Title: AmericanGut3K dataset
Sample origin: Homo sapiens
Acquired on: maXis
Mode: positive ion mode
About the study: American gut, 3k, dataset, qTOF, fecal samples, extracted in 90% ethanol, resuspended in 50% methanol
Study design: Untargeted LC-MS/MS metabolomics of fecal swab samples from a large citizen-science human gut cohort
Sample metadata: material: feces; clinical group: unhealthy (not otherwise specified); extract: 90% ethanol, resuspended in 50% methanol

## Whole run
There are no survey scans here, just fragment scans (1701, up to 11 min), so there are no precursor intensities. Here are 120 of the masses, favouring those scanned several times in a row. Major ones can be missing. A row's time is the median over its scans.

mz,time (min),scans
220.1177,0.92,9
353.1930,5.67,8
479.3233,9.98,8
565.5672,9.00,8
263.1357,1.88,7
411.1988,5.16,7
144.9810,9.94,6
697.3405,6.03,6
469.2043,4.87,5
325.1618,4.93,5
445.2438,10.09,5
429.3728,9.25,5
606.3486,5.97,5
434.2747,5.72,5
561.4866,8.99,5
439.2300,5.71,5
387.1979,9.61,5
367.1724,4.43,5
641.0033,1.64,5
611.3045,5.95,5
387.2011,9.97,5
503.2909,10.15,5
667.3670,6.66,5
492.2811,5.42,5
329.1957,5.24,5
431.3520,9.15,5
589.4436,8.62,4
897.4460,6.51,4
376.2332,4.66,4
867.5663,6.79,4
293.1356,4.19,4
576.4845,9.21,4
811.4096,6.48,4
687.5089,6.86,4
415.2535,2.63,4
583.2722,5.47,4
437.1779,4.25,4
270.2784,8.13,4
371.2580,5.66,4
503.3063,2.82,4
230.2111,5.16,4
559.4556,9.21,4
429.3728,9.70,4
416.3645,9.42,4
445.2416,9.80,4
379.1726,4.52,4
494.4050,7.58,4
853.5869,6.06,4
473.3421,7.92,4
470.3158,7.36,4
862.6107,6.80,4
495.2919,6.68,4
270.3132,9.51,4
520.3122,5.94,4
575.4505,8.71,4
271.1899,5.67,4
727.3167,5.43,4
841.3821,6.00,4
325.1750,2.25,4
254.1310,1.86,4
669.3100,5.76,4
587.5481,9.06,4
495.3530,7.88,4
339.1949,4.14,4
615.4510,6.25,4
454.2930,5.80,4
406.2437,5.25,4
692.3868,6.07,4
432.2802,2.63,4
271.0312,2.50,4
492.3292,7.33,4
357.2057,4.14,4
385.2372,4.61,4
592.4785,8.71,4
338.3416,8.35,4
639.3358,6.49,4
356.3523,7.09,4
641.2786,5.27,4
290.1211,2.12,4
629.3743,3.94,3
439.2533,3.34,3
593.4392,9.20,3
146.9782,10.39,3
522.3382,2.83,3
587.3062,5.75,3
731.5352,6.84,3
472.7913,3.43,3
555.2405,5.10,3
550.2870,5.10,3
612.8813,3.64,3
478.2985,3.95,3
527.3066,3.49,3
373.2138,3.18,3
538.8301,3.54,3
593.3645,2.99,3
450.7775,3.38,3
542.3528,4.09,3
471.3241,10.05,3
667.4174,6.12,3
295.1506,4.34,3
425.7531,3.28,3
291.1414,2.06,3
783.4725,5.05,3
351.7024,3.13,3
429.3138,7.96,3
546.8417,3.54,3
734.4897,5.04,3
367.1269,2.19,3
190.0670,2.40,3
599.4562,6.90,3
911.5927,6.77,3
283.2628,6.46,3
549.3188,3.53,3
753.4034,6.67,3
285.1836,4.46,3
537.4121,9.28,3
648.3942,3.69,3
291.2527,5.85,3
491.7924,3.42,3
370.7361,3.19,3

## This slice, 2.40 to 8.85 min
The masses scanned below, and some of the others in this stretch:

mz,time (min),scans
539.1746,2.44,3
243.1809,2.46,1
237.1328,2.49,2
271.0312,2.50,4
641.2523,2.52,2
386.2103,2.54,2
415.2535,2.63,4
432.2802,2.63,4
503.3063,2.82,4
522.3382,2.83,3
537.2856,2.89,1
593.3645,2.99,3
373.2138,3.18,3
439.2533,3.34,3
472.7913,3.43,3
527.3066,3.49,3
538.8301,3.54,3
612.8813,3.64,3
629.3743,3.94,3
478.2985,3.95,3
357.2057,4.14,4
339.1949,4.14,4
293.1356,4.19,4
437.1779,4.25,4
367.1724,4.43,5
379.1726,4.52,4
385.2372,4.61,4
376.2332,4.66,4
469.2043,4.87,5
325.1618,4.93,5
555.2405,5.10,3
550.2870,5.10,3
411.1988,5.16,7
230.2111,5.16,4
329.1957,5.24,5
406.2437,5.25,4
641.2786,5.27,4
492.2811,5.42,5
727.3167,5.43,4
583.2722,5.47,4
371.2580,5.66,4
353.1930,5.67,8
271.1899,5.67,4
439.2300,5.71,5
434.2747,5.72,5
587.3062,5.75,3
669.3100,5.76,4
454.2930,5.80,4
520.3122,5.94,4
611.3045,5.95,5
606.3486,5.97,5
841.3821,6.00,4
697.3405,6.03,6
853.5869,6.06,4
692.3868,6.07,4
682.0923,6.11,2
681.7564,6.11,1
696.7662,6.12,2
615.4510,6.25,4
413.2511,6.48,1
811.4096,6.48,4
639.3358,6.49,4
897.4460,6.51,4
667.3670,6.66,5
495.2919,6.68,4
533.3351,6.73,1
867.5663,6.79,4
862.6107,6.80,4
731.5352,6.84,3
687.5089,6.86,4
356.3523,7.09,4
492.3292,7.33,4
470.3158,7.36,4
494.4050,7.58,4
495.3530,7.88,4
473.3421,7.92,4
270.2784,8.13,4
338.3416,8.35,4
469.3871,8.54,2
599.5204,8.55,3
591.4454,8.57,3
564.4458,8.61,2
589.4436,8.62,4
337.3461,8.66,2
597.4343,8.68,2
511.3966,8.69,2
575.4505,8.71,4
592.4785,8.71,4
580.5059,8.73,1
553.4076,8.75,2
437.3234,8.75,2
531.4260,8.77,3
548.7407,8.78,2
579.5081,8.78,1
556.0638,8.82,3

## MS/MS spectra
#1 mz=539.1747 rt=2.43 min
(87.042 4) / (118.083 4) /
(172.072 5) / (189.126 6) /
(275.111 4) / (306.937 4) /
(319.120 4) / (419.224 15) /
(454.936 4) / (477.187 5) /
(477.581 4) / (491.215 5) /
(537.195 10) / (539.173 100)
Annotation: No confident match or formula.

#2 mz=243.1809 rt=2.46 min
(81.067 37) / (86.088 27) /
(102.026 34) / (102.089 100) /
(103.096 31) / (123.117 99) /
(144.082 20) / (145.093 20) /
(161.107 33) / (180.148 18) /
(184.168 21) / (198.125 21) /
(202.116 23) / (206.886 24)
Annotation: Not annotated.

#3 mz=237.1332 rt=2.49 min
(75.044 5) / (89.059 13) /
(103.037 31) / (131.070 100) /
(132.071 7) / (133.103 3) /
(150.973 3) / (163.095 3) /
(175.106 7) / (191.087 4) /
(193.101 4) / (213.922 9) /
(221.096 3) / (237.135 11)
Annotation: Low-mass fragments fit 89.059 C4H9O2+, 75.044 C3H7O2+.

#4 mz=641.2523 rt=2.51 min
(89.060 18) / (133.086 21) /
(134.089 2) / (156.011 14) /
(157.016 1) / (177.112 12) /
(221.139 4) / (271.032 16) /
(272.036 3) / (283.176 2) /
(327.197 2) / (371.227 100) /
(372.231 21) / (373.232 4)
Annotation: Low-mass fragments fit 89.060 C4H9O2+. Often a marker: 89.060 (polyethylene glycol unit); isomers are possible.

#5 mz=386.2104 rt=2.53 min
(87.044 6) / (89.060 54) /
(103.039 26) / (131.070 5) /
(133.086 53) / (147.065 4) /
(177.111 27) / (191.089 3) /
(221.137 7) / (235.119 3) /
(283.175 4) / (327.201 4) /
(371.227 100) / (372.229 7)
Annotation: Reads as magnesium adduct ion (MgC13H34N2O9+). (p = 0.74)

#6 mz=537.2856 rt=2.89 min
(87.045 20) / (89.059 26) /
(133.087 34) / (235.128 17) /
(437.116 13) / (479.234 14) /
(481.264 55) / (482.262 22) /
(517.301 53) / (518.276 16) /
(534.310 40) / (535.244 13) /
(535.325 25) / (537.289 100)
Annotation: Low-mass fragments fit 89.059 C4H9O2+, 87.045 C4H7O2+. Often a marker: 89.059 (polyethylene glycol unit); isomers are possible.

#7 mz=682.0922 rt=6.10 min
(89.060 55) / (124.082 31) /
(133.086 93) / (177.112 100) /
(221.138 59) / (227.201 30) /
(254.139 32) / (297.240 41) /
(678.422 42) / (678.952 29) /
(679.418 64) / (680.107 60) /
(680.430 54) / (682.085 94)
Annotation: Low-mass fragments fit 89.060 C4H9O2+. Often a marker: 89.060 (polyethylene glycol unit); isomers are possible.

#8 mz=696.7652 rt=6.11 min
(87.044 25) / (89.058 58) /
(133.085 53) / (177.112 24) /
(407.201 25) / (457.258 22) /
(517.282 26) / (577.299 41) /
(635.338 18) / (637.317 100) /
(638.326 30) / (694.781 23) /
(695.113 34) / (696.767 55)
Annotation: Low-mass fragments fit 87.044 C4H7O2+.

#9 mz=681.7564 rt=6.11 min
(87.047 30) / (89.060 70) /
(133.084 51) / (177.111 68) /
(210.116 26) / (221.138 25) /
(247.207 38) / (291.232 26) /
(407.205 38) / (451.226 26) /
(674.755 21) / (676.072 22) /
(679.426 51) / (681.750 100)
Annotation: Low-mass fragments fit 89.060 C4H9O2+. Often a marker: 89.060 (polyethylene glycol unit); isomers are possible.

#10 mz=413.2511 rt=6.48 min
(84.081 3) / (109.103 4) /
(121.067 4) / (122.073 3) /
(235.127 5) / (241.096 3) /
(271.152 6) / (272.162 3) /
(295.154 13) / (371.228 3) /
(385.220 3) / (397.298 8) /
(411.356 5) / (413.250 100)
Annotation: Mass differences fit C2H4 to 385.220. Low-mass fragments fit 84.081 C5H10N+. Often a marker: 84.081 (lysine or pipecolate immonium); isomers are possible.

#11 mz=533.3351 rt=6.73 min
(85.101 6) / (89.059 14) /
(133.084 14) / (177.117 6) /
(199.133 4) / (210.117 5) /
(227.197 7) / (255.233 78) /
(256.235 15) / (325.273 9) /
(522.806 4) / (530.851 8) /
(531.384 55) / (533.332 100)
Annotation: Ion formula probably C27H49O10+. The call may need more than this one scan. (p = 0.53).
Fragment ions:
- 533.332 C27H49O10+ (precursor)
- 325.273 C20H37O3+
- 255.233 C16H31O2+
- 199.133 C11H19O3+
- 89.059 C4H9O2+
- 85.101 C6H13+

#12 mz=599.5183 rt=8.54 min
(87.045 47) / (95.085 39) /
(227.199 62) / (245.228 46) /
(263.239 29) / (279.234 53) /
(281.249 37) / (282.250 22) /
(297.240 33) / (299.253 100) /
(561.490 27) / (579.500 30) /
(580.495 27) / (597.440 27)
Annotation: Low-mass fragments fit 95.085 C7H11+, 87.045 C4H7O2+.

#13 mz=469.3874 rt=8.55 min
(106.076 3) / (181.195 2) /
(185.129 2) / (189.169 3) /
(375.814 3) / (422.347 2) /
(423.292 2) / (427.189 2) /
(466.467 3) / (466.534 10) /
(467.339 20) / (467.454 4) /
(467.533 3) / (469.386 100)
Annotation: Ion formula probably C26H54NaO5+. Another ion of the same compound would help confirm this.

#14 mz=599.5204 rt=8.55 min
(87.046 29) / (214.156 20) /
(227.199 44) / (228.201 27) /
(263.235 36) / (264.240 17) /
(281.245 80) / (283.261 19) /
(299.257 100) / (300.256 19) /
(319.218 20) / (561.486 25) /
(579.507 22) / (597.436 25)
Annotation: Formula candidates: C36H71O6+, score 0.14.

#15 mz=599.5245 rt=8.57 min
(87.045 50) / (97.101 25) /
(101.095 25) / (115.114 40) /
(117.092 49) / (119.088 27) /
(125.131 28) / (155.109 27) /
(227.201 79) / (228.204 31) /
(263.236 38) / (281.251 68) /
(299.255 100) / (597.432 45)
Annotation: Ion formula probably C36H71O6+. Much of the strong signal is not assigned to this ion.

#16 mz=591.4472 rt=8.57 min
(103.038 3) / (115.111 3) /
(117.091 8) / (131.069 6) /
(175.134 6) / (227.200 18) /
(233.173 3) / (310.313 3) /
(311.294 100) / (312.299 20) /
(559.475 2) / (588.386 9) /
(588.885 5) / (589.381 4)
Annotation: Tentatively CCCCCCCCCCCCCCCCCC(=O)OCCOCCOCCOCCOCCOCCC(=O)OC or a related isomer (C32H62O9, [M+H]+). (p = 0.52).
Fragment ions:
- 311.294 C20H39O2+
- 227.200 C14H27O2+
- 131.069 C6H11O3+
- 117.091 C6H13O2+

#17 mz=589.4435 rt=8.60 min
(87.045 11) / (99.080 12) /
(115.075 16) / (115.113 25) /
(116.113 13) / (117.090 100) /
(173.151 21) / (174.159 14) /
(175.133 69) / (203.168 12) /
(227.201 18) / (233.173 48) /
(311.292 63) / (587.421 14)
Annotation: Ion formula probably C36H61O6+. A better scan would help confirm this. (p = 0.73).
Fragment ions:
- 311.292 C20H39O2+
- 233.173 C12H25O4+
- 227.201 C14H27O2+
- 175.133 C9H19O3+
- 117.090 C6H13O2+
- 115.075 C6H11O2+
- 99.080 C6H11O+

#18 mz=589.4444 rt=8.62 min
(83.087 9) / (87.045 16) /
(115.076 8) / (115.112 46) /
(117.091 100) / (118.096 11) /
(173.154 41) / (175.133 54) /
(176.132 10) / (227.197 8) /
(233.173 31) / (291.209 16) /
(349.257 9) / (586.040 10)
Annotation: Ion formula probably C36H61O6+. A better scan would help confirm this. (p = 0.75).
Fragment ions:
- 349.257 C18H37O6+
- 291.209 C22H27+
- 233.173 C12H25O4+
- 175.133 C9H19O3+
- 173.154 C10H21O2+
- 117.091 C6H13O2+
- 115.112 C7H15O+
- 115.076 C6H11O2+
- 87.045 C4H7O2+

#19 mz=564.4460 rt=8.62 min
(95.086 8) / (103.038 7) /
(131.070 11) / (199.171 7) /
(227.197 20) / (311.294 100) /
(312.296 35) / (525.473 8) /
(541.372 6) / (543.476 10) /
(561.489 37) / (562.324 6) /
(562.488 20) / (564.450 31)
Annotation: Likely formula C30H58O8 ([M+NH4]+, ion C30H62NO8+).

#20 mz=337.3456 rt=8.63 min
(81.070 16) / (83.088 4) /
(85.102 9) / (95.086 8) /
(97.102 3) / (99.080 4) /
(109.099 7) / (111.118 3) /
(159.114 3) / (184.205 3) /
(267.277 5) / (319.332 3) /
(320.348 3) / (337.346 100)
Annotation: Ion formula probably C23H45O+. A better scan would help confirm this.

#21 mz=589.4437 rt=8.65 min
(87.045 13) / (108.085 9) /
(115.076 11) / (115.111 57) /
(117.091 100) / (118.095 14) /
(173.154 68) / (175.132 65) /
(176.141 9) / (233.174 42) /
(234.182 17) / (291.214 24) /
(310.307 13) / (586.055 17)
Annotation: Ion formula probably C36H61O6+. A better scan would help confirm this. (p = 0.73).
Fragment ions:
- 233.174 C12H25O4+
- 175.132 C9H19O3+
- 173.154 C10H21O2+
- 117.091 C6H13O2+
- 115.111 C7H15O+
- 115.076 C6H11O2+

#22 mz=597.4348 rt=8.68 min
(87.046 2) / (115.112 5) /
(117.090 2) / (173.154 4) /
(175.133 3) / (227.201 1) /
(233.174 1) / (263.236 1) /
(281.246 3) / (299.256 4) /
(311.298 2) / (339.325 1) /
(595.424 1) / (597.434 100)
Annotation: Ion formula probably C32H62NaO8+. Another ion of the same compound would help confirm this. (p = 0.67).
Fragment ions:
- 597.434 C32H62NaO8+ (precursor)
- 339.325 C22H43O2+
- 299.256 C18H35O3+
- 263.236 C18H31O+
- 233.174 C12H25O4+
- 227.201 C14H27O2+
- 175.133 C9H19O3+
- 173.154 C10H21O2+
- 117.090 C6H13O2+
- 115.112 C7H15O+

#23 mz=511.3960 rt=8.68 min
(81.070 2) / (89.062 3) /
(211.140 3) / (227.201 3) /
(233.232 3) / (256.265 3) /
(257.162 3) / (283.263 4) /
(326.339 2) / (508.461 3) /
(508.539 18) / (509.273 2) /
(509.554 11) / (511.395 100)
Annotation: Ion formula probably C28H56NaO6+. A better scan would help confirm this.

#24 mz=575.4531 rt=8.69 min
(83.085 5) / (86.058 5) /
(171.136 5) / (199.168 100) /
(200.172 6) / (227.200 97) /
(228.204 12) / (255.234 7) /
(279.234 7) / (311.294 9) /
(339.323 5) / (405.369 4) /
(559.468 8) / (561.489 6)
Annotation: Tentatively CCCCCCCCCCCC(=O)OCCOCCOCCOCCOCCOC(=O)CCCCCCCCC or a related isomer (C32H62O8, [M+H]+). (p = 0.68). Class: Glycerolipids.
Fragment ions:
- 339.323 C22H43O2+
- 311.294 C20H39O2+
- 227.200 C14H27O2+
- 199.168 C12H23O2+
- 83.085 C6H11+

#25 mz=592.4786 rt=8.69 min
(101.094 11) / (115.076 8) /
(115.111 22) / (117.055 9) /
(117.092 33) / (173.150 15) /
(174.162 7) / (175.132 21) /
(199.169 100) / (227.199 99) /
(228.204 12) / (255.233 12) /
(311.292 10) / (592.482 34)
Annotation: Elutes with scan 24, and the two masses fit one molecule, C32H62O8, as [M+H]+ there and [M+NH4]+ here. So this ion is probably C32H66NO8+.
Fragment ions:
- 592.482 C32H66NO8+ (precursor)
- 311.292 C20H39O2+
- 255.233 C16H31O2+
- 227.199 C14H27O2+
- 199.169 C12H23O2+
- 175.132 C9H19O3+
- 117.055 C5H9O3+
- 115.111 C7H15O+

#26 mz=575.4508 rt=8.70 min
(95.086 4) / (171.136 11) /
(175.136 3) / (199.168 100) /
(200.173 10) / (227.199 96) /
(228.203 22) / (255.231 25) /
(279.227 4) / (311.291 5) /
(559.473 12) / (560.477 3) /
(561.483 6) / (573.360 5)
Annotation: Ion formula C32H63O8+; adduct and structure open. A better scan would help confirm this. (p = 0.92).
Fragment ions:
- 255.231 C16H31O2+
- 227.199 C14H27O2+
- 199.168 C12H23O2+
Ranked candidates for C32H62O8 [M+H]+:
- CCCCCCCCCCCC(=O)OCCOCCOCCOCCOCCOC(=O)CCCCCCCCC (10%)
- other (90%)

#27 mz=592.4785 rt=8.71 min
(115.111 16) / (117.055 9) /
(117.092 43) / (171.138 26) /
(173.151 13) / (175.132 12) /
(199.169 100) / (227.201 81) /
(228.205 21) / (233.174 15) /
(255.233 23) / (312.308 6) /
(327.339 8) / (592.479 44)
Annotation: Elutes with scan 24, and the two masses fit one molecule, C32H62O8, as [M+H]+ there and [M+NH4]+ here. So this ion is probably C32H66NO8+.
Fragment ions:
- 592.479 C32H66NO8+ (precursor)
- 255.233 C16H31O2+
- 233.174 C12H25O4+
- 227.201 C14H27O2+
- 199.169 C12H23O2+
- 175.132 C9H19O3+
- 171.138 C10H19O2+
- 117.092 C6H13O2+
- 117.055 C5H9O3+
- 115.111 C7H15O+

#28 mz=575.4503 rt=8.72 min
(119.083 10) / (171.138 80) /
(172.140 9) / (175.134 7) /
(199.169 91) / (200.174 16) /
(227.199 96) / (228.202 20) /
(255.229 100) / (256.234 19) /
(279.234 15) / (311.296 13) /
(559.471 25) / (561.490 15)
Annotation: Ion formula C32H63O8+; adduct and structure open. A better scan would help confirm this. (p = 0.92).
Fragment ions:
- 311.296 C20H39O2+
- 227.199 C14H27O2+
- 199.169 C12H23O2+
- 171.138 C10H19O2+
Ranked candidates for C32H62O8 [M+H]+:
- CCCCCCCCCCCC(=O)OCCOCCOCCOCCOCCOC(=O)CCCCCCCCC (10%)
- other (90%)

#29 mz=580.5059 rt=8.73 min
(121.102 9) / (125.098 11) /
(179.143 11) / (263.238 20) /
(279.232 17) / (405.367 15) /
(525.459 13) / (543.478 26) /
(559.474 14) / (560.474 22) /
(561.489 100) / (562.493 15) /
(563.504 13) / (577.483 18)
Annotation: Low-mass fragments fit 121.102 C9H13+. Formula candidates: C32H71NO5P+, score 0.12.

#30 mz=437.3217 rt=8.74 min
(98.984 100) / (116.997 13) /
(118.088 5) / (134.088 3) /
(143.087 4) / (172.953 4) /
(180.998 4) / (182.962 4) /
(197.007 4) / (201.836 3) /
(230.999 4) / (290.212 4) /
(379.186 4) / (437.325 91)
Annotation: Ion formula probably C24H46NaO5+. Another ion of the same compound would help confirm this. (p = 0.51)

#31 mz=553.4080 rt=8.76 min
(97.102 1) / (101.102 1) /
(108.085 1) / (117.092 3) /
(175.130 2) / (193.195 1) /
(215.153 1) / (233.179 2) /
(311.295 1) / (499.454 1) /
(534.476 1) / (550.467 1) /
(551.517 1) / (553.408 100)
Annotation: Ion formula probably C30H58NaO7+. Another ion of the same compound would help confirm this.

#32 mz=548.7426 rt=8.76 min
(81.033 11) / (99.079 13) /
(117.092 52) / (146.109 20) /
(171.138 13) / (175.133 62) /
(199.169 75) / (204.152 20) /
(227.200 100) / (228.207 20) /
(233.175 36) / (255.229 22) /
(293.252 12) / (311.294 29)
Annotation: Low-mass fragments fit 117.092 C6H13O2+.

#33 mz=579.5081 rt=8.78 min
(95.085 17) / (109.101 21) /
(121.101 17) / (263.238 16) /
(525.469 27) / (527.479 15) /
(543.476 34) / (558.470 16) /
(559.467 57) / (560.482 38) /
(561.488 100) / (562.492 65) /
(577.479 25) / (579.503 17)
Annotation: Low-mass fragments fit 121.101 C9H13+, 109.101 C8H13+, 95.085 C7H11+.

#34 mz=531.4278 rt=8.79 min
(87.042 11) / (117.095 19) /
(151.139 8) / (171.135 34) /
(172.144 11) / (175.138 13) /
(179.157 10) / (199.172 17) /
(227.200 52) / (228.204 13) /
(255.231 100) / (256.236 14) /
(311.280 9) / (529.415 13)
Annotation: Ion formula C30H59O7+; adduct and structure open. A better scan would help confirm this.

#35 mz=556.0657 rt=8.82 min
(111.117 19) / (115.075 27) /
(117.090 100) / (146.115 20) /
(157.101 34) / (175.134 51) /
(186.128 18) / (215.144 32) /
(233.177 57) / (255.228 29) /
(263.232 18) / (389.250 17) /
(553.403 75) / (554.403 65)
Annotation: Low-mass fragments fit 157.101 C12H13+, 115.075 C6H11O2+, 111.117 C8H15+.

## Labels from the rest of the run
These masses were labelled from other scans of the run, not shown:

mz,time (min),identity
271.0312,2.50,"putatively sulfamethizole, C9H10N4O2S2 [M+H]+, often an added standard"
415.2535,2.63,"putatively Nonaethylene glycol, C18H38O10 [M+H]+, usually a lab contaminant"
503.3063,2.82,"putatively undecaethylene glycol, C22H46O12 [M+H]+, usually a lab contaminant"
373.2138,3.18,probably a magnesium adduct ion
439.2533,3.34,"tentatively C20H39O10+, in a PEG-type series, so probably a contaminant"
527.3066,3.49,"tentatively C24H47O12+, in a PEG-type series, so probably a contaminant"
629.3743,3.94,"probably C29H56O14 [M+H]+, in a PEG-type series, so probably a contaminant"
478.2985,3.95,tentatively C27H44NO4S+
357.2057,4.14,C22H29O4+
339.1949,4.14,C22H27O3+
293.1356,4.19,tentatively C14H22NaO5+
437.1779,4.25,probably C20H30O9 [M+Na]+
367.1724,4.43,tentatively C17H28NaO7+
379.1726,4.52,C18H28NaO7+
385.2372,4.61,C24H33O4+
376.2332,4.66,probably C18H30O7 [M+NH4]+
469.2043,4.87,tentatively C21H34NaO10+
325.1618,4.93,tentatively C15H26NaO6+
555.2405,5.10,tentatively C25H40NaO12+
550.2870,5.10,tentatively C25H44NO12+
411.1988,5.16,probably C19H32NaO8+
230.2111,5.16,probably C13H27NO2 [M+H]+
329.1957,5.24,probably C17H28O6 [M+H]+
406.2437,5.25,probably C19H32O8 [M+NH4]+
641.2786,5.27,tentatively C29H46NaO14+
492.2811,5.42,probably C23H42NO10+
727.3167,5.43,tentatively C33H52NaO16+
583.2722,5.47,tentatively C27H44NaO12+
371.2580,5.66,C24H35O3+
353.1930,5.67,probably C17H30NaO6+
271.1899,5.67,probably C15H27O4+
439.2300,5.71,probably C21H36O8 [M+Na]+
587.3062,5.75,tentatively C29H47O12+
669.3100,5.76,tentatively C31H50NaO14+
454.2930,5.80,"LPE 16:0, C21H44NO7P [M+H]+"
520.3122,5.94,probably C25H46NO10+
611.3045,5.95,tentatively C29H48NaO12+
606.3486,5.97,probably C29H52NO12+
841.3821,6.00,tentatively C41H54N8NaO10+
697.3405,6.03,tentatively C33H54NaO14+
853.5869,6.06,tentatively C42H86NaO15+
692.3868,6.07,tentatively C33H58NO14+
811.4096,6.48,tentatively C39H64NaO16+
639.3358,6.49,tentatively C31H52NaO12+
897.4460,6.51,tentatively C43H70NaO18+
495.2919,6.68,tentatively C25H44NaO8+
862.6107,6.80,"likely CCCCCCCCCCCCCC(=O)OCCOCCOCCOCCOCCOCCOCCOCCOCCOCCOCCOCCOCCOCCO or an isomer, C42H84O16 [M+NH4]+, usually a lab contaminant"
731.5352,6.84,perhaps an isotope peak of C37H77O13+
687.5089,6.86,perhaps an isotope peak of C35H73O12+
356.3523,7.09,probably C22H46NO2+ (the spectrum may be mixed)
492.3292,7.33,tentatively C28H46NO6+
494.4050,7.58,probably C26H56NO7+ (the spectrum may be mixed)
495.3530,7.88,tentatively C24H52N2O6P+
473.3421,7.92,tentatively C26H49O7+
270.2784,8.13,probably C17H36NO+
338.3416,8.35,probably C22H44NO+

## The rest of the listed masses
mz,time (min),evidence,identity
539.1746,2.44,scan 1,not assigned
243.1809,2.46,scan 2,not assigned
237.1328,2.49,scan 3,not assigned
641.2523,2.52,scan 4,not assigned
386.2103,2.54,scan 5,"probably a magnesium adduct ion, in a PEG-type series, so probably a contaminant"
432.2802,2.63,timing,"probably [M+NH4]+ of the molecule that gives 415.2535 (putatively Nonaethylene glycol), usually a lab contaminant"
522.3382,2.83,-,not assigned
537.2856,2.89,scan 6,not assigned
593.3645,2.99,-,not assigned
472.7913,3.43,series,"likely an ethoxylated polymer, in a series 44.026 Da apart in neutral mass"
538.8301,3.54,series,"likely an ethoxylated polymer, in a series 44.026 Da apart in neutral mass"
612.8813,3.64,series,"likely an ethoxylated polymer, in a series 44.026 Da apart in neutral mass"
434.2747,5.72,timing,probably [M+NH4]+ of the molecule that gives 439.2300 (C21H36O8)
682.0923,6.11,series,"likely an ethoxylated polymer, in a series 44.026 Da apart in neutral mass"
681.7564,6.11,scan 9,not assigned
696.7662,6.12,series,"likely an ethoxylated polymer, in a series 44.026 Da apart in neutral mass"
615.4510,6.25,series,"likely an ethoxylated polymer, in a series 44.026 Da apart in neutral mass"
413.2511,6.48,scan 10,not assigned
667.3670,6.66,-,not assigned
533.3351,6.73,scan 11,tentatively C27H49O10+
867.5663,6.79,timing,"probably [M+Na]+ of the molecule that gives 862.6107 (C42H84O16), usually a lab contaminant"
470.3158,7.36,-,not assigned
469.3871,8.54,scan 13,tentatively C26H54NaO5+
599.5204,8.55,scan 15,tentatively C36H71O6+ (the spectrum may be mixed)
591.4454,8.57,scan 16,"tentatively CCCCCCCCCCCCCCCCCC(=O)OCCOCCOCCOCCOCCOCCC(=O)OC or an isomer, C32H62O9 [M+H]+, usually a lab contaminant"
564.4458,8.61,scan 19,probably C30H58O8 [M+NH4]+
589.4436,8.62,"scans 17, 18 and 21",tentatively C36H61O6+
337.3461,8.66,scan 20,tentatively C23H45O+
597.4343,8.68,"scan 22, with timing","probably [M+Na]+ of the molecule that gives 575.4505 (C32H62O8), usually a lab contaminant"
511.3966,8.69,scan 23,tentatively C28H56NaO6+
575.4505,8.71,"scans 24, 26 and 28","tentatively CCCCCCCCCCCC(=O)OCCOCCOCCOCCOCCOC(=O)CCCCCCCCC or an isomer, C32H62O8 [M+H]+, usually a lab contaminant"
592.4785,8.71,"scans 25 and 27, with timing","probably [M+NH4]+ of the molecule that gives 575.4505 (C32H62O8), usually a lab contaminant"
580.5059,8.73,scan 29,not assigned
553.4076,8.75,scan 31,tentatively C30H58NaO7+
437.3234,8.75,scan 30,tentatively C24H46NaO5+
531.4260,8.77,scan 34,probably C30H59O7+
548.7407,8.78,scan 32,not assigned
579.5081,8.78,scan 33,not assigned
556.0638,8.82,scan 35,not assigned

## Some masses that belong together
- At 2.63 min, 2 masses probably come from one molecule, putatively Nonaethylene glycol (C18H38O10), usually a lab contaminant: 415.2535 [M+H]+ and 432.2802 [M+NH4]+.
- At 5.71 min, 2 masses probably come from one molecule, C21H36O8: 439.2300 [M+Na]+ and 434.2747 [M+NH4]+.
- At 6.80 min, 2 masses probably come from one molecule, likely CCCCCCCCCCCCCC(=O)OCCOCCOCCOCCOCCOCCOCCOCCOCCOCCOCCOCCOCCOCCO or an isomer (C42H84O16), usually a lab contaminant: 862.6107 [M+NH4]+ and 867.5663 [M+Na]+.
- At 8.71 min, 3 masses probably come from one molecule, tentatively CCCCCCCCCCCC(=O)OCCOCCOCCOCCOCCOC(=O)CCCCCCCCC or an isomer (C32H62O8), usually a lab contaminant: 575.4505 [M+H]+, 597.4343 [M+Na]+ and 592.4785 [M+NH4]+.